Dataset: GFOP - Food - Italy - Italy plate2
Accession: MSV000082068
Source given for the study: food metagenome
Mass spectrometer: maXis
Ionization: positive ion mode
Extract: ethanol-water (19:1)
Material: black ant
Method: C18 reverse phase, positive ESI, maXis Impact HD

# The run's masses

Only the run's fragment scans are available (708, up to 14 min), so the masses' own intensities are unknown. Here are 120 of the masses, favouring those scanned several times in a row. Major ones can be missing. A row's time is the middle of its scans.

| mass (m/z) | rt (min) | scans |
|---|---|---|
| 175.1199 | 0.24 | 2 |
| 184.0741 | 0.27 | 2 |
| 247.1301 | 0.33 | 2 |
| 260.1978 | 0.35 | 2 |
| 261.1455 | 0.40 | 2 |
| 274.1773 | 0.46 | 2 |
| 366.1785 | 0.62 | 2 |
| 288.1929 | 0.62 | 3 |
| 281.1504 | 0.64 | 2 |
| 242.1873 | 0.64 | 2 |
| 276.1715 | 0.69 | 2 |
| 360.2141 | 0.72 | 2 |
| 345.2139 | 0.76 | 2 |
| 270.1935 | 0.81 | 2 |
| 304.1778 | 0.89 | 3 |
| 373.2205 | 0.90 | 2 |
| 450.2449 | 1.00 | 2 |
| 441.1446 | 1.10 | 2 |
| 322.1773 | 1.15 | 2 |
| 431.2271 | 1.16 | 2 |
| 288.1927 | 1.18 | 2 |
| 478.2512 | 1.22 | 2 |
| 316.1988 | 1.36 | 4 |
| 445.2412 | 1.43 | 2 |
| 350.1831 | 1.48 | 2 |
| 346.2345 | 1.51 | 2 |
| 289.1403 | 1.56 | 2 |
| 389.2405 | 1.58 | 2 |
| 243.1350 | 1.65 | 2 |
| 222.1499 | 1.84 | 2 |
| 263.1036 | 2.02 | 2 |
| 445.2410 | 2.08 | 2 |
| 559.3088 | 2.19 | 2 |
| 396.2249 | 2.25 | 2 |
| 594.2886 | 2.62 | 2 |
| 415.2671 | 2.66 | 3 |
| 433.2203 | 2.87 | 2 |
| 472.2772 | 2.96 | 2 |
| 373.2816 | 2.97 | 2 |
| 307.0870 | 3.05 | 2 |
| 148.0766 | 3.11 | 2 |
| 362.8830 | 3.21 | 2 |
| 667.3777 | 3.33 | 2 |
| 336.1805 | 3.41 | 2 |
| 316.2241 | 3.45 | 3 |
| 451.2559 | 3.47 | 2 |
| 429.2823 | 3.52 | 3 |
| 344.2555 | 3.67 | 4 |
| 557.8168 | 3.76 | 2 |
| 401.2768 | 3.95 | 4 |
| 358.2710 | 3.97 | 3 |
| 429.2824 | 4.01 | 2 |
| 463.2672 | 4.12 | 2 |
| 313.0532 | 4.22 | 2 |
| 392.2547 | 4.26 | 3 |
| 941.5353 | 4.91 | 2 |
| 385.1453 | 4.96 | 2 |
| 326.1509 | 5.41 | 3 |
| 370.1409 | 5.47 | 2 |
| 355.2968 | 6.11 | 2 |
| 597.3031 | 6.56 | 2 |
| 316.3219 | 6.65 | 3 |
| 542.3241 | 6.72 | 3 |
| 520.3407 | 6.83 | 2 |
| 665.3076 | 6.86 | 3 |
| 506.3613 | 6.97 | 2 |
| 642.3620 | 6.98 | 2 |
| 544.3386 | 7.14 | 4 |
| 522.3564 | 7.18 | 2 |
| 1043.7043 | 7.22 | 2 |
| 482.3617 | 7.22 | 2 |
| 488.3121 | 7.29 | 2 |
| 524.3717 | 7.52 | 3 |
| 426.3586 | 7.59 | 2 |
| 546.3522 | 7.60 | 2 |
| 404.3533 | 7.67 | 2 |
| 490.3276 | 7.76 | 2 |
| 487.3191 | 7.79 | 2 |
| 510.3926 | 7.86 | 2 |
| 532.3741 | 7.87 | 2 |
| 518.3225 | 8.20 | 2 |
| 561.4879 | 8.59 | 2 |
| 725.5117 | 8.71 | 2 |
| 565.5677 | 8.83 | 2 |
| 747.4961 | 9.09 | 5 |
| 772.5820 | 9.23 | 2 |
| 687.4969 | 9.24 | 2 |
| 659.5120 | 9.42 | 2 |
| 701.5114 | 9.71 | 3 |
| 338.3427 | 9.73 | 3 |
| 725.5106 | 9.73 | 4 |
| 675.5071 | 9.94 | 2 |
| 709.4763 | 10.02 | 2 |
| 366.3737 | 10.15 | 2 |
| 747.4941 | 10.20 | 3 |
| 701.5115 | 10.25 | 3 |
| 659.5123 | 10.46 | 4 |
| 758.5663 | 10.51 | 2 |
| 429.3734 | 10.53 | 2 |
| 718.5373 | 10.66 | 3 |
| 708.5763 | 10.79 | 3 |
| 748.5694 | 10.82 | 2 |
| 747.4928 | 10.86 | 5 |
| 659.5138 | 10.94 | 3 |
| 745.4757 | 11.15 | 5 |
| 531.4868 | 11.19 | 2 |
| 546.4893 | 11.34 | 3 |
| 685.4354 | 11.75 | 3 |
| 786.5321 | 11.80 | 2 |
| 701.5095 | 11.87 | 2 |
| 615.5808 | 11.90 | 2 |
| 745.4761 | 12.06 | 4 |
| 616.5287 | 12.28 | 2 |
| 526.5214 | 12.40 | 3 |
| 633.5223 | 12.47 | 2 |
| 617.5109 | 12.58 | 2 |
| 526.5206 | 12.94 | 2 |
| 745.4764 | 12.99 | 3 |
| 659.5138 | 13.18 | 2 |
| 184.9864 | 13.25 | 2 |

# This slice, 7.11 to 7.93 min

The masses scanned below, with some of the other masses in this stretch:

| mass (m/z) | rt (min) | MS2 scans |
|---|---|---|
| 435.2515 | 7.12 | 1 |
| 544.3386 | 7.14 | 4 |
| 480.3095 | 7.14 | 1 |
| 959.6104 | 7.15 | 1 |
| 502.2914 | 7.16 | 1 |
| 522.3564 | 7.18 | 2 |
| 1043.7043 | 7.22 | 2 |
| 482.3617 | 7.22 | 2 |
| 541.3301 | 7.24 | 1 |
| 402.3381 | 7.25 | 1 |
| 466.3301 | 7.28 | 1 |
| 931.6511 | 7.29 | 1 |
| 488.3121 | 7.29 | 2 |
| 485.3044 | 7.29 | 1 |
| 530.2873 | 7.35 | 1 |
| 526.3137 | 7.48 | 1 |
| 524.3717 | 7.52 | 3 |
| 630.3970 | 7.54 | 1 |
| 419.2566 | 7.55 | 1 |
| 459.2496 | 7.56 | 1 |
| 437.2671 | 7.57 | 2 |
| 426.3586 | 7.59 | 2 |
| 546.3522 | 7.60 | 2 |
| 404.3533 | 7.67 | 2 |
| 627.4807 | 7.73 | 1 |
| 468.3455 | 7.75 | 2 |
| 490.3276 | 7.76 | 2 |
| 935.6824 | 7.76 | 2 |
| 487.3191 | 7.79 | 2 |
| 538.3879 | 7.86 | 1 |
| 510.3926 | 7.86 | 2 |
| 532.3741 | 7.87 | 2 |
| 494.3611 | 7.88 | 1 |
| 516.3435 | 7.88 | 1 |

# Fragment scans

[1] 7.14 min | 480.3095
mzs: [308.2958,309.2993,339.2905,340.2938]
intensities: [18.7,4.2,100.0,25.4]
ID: LPE 18:1, C23H46NO7P, [M+H]+; lysophosphatidylethanolamine by its class-specific fragments. Double-bond position and branching are not determined.
Peaks: 339.2905 = C21H39O3+; 308.2958 = C20H38NO+

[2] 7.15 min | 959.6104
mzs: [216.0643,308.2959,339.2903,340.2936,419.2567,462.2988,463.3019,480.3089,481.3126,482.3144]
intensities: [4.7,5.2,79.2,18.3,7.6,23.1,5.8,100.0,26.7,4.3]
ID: Comes out with scan 1, and together they fit one molecule, C23H46NO7P, as [M+H]+ there and [2M+H]+ here. The ion is then C46H93N2O14P2+.
Peaks: 339.2903 = C21H39O3+; 308.2959 = C20H38NO+; 216.0643 = C5H15NO6P+

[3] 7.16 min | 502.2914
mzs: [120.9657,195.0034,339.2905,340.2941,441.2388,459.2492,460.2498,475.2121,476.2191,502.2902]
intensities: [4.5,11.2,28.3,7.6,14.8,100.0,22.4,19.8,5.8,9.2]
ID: Comes out with scan 1, and together they fit one molecule, C23H46NO7P, as [M+H]+ there and [M+Na]+ here. That would make the ion C23H46NNaO7P+.
Peaks: 502.2902 = precursor; 459.2492 = C21H41NaO7P+; 441.2388 = C21H39NaO6P+; 195.0034 = C3H9NaO6P+

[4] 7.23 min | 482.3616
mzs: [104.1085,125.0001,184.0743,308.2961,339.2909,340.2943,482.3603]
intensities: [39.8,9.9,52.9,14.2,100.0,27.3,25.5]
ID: Probably LPC O-16:0, C24H52NO6P, as [M+H]+. (p = 0.71).
Peaks: 482.3603 = precursor; 339.2909 = C21H39O3+; 184.0743 = C5H15NO4P+; 125.0001 = C2H6O4P+; 104.1085 = C5H14NO+

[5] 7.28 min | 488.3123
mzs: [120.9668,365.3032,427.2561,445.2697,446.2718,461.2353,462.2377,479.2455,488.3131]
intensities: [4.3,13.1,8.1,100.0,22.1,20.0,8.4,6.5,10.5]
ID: Ion formula C23H48NNaO6P+; adduct and structure open. This ion alone may not settle the call.

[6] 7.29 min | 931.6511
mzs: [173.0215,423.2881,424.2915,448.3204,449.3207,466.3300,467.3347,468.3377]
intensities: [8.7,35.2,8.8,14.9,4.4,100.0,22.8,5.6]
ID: Ion formula C46H97N2O12P2+; adduct and structure open. (p = 0.98). Likely class: Glycerophospholipids.
Peaks: 448.3204 = C23H47NO5P+

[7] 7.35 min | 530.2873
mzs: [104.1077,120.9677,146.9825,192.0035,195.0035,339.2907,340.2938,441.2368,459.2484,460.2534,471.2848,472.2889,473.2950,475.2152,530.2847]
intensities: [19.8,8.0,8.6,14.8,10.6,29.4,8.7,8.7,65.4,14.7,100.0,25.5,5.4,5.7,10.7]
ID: Best ion formula, uncertain: C24H46NNaO8P+.

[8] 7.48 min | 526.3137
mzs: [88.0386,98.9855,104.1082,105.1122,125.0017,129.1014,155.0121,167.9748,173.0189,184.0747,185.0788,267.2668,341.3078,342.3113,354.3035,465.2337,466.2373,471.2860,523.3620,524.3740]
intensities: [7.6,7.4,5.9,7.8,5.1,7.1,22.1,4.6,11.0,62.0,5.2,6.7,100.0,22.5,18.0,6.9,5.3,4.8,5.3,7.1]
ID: A weak lead: LPS 18:0, C24H48NO9P, [M+H]+. (p = 0.56).
Peaks: 354.3035 = C21H40NO3+; 341.3078 = C21H41O3+; 184.0747 = C5H15NO4P+; 155.0121 = C3H8O5P+; 104.1082 = C5H14NO+; 98.9855 = H4O4P+

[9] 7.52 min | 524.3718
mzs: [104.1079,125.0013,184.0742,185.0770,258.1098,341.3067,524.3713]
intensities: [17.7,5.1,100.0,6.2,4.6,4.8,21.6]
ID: Level 3: LPC 18:0 | C26H54NO7P | [M+H]+.
Peaks: 524.3713 = precursor; 341.3067 = C21H41O3+; 184.0742 = C5H15NO4P+; 125.0013 = C2H6O4P+; 104.1079 = C5H14NO+

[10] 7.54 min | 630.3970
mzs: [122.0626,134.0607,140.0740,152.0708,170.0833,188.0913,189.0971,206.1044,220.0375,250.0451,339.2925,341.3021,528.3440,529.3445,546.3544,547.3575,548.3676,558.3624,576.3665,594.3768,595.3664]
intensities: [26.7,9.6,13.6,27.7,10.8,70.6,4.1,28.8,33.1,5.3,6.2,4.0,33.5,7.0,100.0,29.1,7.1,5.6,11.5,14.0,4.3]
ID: Losses from the precursor: 2 H2O to 594.3768, 3 H2O to 576.3665.

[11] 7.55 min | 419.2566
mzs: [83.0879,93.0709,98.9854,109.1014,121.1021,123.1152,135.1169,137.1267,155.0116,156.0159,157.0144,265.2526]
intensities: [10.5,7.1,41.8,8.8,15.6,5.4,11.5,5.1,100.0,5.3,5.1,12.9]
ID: Best ion formula, uncertain: C21H40O6P+. (p = 0.76). Likely class: Glycerophospholipids.
Peaks: 155.0116 = C3H8O5P+; 135.1169 = C10H15+; 121.1021 = C9H13+; 109.1014 = C8H13+; 98.9854 = H4O4P+; 93.0709 = C7H9+

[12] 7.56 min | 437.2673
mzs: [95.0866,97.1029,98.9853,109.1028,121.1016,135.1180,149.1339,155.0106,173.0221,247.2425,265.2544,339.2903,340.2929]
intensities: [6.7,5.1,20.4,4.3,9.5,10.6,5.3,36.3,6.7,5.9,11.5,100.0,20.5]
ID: [M+H]+ of LPA 18:1, C21H41O7P; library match, given at the level the spectrum supports. Double-bond position and branching are not determined. Class: lysophosphatidic acid.
Peaks: 339.2903 = C21H39O3+; 265.2544 = C18H33O+; 173.0221 = C3H10O6P+; 155.0106 = C3H8O5P+; 149.1339 = C11H17+; 135.1180 = C10H15+; 121.1016 = C9H13+; 109.1028 = C8H13+; 98.9853 = H4O4P+; 97.1029 = C7H13+; 95.0866 = C7H11+

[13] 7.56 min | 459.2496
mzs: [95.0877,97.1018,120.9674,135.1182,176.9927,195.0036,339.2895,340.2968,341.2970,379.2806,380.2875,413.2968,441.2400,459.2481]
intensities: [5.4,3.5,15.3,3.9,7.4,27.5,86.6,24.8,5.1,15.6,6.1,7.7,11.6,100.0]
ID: Appears at about the same time as scan 12, and the two masses fit one molecule, C21H41O7P, as [M+H]+ there and [M+Na]+ here. Going by this scan only: Losses from the precursor: H2O to 441.2400. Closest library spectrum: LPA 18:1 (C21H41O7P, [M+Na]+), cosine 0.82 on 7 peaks; too weak to name it.

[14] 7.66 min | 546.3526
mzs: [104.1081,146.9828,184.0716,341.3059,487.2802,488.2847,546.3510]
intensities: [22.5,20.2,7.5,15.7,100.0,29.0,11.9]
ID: Elutes with scan 9, and together they fit one molecule, C26H54NO7P, as [M+H]+ there and [M+Na]+ here. That would make the ion C26H54NNaO7P+.

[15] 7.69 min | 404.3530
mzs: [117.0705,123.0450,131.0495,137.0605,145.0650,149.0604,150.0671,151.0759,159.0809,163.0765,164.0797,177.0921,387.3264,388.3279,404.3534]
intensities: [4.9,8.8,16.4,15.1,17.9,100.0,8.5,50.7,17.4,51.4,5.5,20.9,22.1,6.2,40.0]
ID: Ion formula C26H46NO2+; adduct and structure open. (p = 1.00). Likely class: Carboxylic acids and derivatives.
Peaks: 404.3534 = precursor; 177.0921 = C11H13O2+; 163.0765 = C10H11O2+; 159.0809 = C11H11O+; 151.0759 = C9H11O2+; 149.0604 = C9H9O2+; 145.0650 = C10H9O+; 137.0605 = C8H9O2+; 131.0495 = C9H7O+; 123.0450 = C7H7O2+; 117.0705 = C9H9+

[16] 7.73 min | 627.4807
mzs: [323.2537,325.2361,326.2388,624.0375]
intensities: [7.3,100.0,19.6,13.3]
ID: Ion formula C34H68NaO8+; adduct and structure open. (p = 0.93).
Peaks: 325.2361 = C17H34NaO4+

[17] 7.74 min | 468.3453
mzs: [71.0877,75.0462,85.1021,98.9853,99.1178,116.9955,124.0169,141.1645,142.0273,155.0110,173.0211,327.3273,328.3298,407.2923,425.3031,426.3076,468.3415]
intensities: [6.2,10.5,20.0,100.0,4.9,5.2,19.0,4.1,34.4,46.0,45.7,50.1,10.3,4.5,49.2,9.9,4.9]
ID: A weak lead: LPE O-18:0, C23H50NO6P, [M+H]+. (p = 0.51).
Peaks: 327.3273 = C21H43O2+; 155.0110 = C3H8O5P+; 142.0273 = C2H9NO4P+; 141.1645 = C10H21+; 124.0169 = C2H7NO3P+; 99.1178 = C7H15+; 98.9853 = H4O4P+; 85.1021 = C6H13+

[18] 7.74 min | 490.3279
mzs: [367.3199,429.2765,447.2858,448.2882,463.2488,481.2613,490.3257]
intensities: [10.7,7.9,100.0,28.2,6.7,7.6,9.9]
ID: Elutes with scan 17, and the two masses fit one molecule, C23H50NO6P, as [M+H]+ there and [M+Na]+ here. Probably LPE O-18:0, C23H50NO6P, as [M+Na]+. This ion alone may not settle the call. (p = 0.86).
Peaks: 490.3257 = precursor; 447.2858 = C21H45NaO6P+; 429.2765 = C21H43NaO5P+; 367.3199 = C21H44NaO3+

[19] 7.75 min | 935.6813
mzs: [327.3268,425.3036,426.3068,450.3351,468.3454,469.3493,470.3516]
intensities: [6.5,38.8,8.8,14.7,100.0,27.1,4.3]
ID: Elutes with scan 18, and together they fit one molecule, C23H50NO6P, as [M+Na]+ there and [2M+H]+ here. So this ion is probably C46H101N2O12P2+.
Peaks: 327.3268 = C21H43O2+

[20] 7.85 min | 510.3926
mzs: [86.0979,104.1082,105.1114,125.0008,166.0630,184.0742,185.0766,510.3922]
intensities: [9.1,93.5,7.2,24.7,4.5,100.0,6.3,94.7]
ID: LPC O-18:0, C26H56NO6P, [M+H]+ (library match). Belongs to ether lysophosphatidylcholine.
Peaks: 510.3922 = precursor; 184.0742 = C5H15NO4P+; 125.0008 = C2H6O4P+; 104.1082 = C5H14NO+; 86.0979 = C5H12N+

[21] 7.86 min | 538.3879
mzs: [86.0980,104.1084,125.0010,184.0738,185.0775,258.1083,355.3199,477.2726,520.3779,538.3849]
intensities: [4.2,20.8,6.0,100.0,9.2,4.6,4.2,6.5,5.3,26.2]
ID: Fragments are those of a lysophosphatidylcholine. Mass fits LPC 19:0, C27H56NO7P, as [M+H]+. Branching and the place of the chain on the backbone are not determined.
Peaks: 538.3849 = precursor; 520.3779 = C27H55NO6P+; 184.0738 = C5H15NO4P+; 125.0010 = C2H6O4P+; 104.1084 = C5H14NO+; 86.0980 = C5H12N+

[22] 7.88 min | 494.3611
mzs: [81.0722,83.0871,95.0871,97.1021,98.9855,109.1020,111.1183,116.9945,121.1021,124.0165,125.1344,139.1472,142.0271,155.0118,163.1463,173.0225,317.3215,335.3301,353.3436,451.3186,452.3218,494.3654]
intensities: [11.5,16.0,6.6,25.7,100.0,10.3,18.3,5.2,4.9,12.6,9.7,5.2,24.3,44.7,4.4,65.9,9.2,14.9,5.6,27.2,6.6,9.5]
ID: Best ion formula, uncertain: C25H53NO6P+. (p = 0.80).
Peaks: 494.3654 = precursor; 353.3436 = C23H45O2+; 317.3215 = C23H41+; 173.0225 = C3H10O6P+; 155.0118 = C3H8O5P+; 142.0271 = C2H9NO4P+; 124.0165 = C2H7NO3P+; 121.1021 = C9H13+; 111.1183 = C8H15+; 109.1020 = C8H13+; 98.9855 = H4O4P+; 97.1021 = C7H13+; 95.0871 = C7H11+; 83.0871 = C6H11+

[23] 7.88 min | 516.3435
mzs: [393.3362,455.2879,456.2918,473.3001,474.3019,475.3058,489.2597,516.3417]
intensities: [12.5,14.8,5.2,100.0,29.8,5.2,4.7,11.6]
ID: Best ion formula, uncertain: C25H52NNaO6P+. This ion alone may not settle the call.

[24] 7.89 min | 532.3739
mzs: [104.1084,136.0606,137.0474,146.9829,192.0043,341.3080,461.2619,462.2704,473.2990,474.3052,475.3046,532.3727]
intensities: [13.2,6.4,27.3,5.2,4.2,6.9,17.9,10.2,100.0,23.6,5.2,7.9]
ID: Comes out with scan 20, and the two masses fit one molecule, C26H56NO6P, as [M+H]+ there and [M+Na]+ here. The ion is then C26H56NNaO6P+.

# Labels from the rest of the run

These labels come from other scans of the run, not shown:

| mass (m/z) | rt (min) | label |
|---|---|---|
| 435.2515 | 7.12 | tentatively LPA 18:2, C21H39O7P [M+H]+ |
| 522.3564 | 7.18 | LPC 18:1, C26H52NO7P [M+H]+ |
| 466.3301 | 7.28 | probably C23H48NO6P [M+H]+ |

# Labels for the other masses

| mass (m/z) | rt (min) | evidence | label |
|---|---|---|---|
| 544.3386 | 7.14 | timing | probably [M+Na]+ of the molecule that gives 522.3564 (LPC 18:1) |
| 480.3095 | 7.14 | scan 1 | LPE 18:1, C23H46NO7P [M+H]+ |
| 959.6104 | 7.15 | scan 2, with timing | probably [2M+H]+ of the molecule that gives 480.3095 (LPE 18:1) |
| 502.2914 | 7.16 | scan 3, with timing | probably [M+Na]+ of the molecule that gives 480.3095 (LPE 18:1) |
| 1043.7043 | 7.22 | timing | probably [2M+H]+ of the molecule that gives 522.3564 (LPC 18:1) |
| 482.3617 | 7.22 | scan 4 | likely LPC O-16:0, C24H52NO6P [M+H]+ |
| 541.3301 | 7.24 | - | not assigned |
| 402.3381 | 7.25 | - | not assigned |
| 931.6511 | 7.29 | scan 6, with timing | probably [2M+H]+ of the molecule that gives 466.3301 (C23H48NO6P) |
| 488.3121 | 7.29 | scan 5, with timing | probably [M+Na]+ of the molecule that gives 466.3301 (C23H48NO6P) |
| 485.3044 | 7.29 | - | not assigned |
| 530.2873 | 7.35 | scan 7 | tentatively C24H46NNaO8P+ |
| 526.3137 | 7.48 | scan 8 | tentatively LPS 18:0, C24H48NO9P [M+H]+ |
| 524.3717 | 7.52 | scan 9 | LPC 18:0, C26H54NO7P [M+H]+ |
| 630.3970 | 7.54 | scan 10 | not assigned |
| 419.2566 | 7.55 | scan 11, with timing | probably [M+H-H2O]+ of the molecule that gives 437.2671 (putatively LPA 18:1) |
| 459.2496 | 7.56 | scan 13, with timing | probably [M+Na]+ of the molecule that gives 437.2671 (putatively LPA 18:1) |
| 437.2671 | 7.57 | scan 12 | putatively LPA 18:1, C21H41O7P [M+H]+ |
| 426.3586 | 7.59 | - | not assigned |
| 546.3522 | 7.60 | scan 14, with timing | probably [M+Na]+ of the molecule that gives 524.3717 (LPC 18:0) |
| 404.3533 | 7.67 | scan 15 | C26H46NO2+ |
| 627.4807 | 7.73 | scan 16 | C34H68NaO8+ |
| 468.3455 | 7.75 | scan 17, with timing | probably [M+H]+ of the molecule that gives 490.3276 (likely LPE O-18:0) |
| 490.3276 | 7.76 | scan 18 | likely LPE O-18:0, C23H50NO6P [M+Na]+ |
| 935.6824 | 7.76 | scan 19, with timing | probably [2M+H]+ of the molecule that gives 490.3276 (likely LPE O-18:0) |
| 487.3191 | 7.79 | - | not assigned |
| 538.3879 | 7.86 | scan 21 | LPC 19:0, C27H56NO7P [M+H]+ |
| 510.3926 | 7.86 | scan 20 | putatively LPC O-18:0, C26H56NO6P [M+H]+ |
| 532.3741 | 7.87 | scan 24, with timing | probably [M+Na]+ of the molecule that gives 510.3926 (putatively LPC O-18:0) |
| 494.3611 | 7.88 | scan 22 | tentatively C25H53NO6P+ |
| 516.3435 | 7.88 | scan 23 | tentatively C25H52NNaO6P+ |

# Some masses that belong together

- At 7.14 min, 3 masses probably come from one molecule, LPE 18:1 (C23H46NO7P): 480.3095 [M+H]+, 502.2914 [M+Na]+ and 959.6104 [2M+H]+.
- At 7.18 min, 3 masses probably come from one molecule, LPC 18:1 (C26H52NO7P): 522.3564 [M+H]+, 544.3386 [M+Na]+ and 1043.7043 [2M+H]+.
- At 7.28 min, 3 masses probably come from one molecule, C23H48NO6P: 466.3301 [M+H]+, 488.3121 [M+Na]+ and 931.6511 [2M+H]+.
- At 7.52 min, 2 masses probably come from one molecule, LPC 18:0 (C26H54NO7P): 524.3717 [M+H]+ and 546.3522 [M+Na]+.
- At 7.57 min, 3 masses probably come from one molecule, putatively LPA 18:1 (C21H41O7P): 437.2671 [M+H]+, 459.2496 [M+Na]+ and 419.2566 [M+H-H2O]+.
- At 7.76 min, 3 masses probably come from one molecule, likely LPE O-18:0 (C23H50NO6P): 490.3276 [M+Na]+, 468.3455 [M+H]+ and 935.6824 [2M+H]+.
- At 7.86 min, 2 masses probably come from one molecule, putatively LPC O-18:0 (C26H56NO6P): 510.3926 [M+H]+ and 532.3741 [M+Na]+.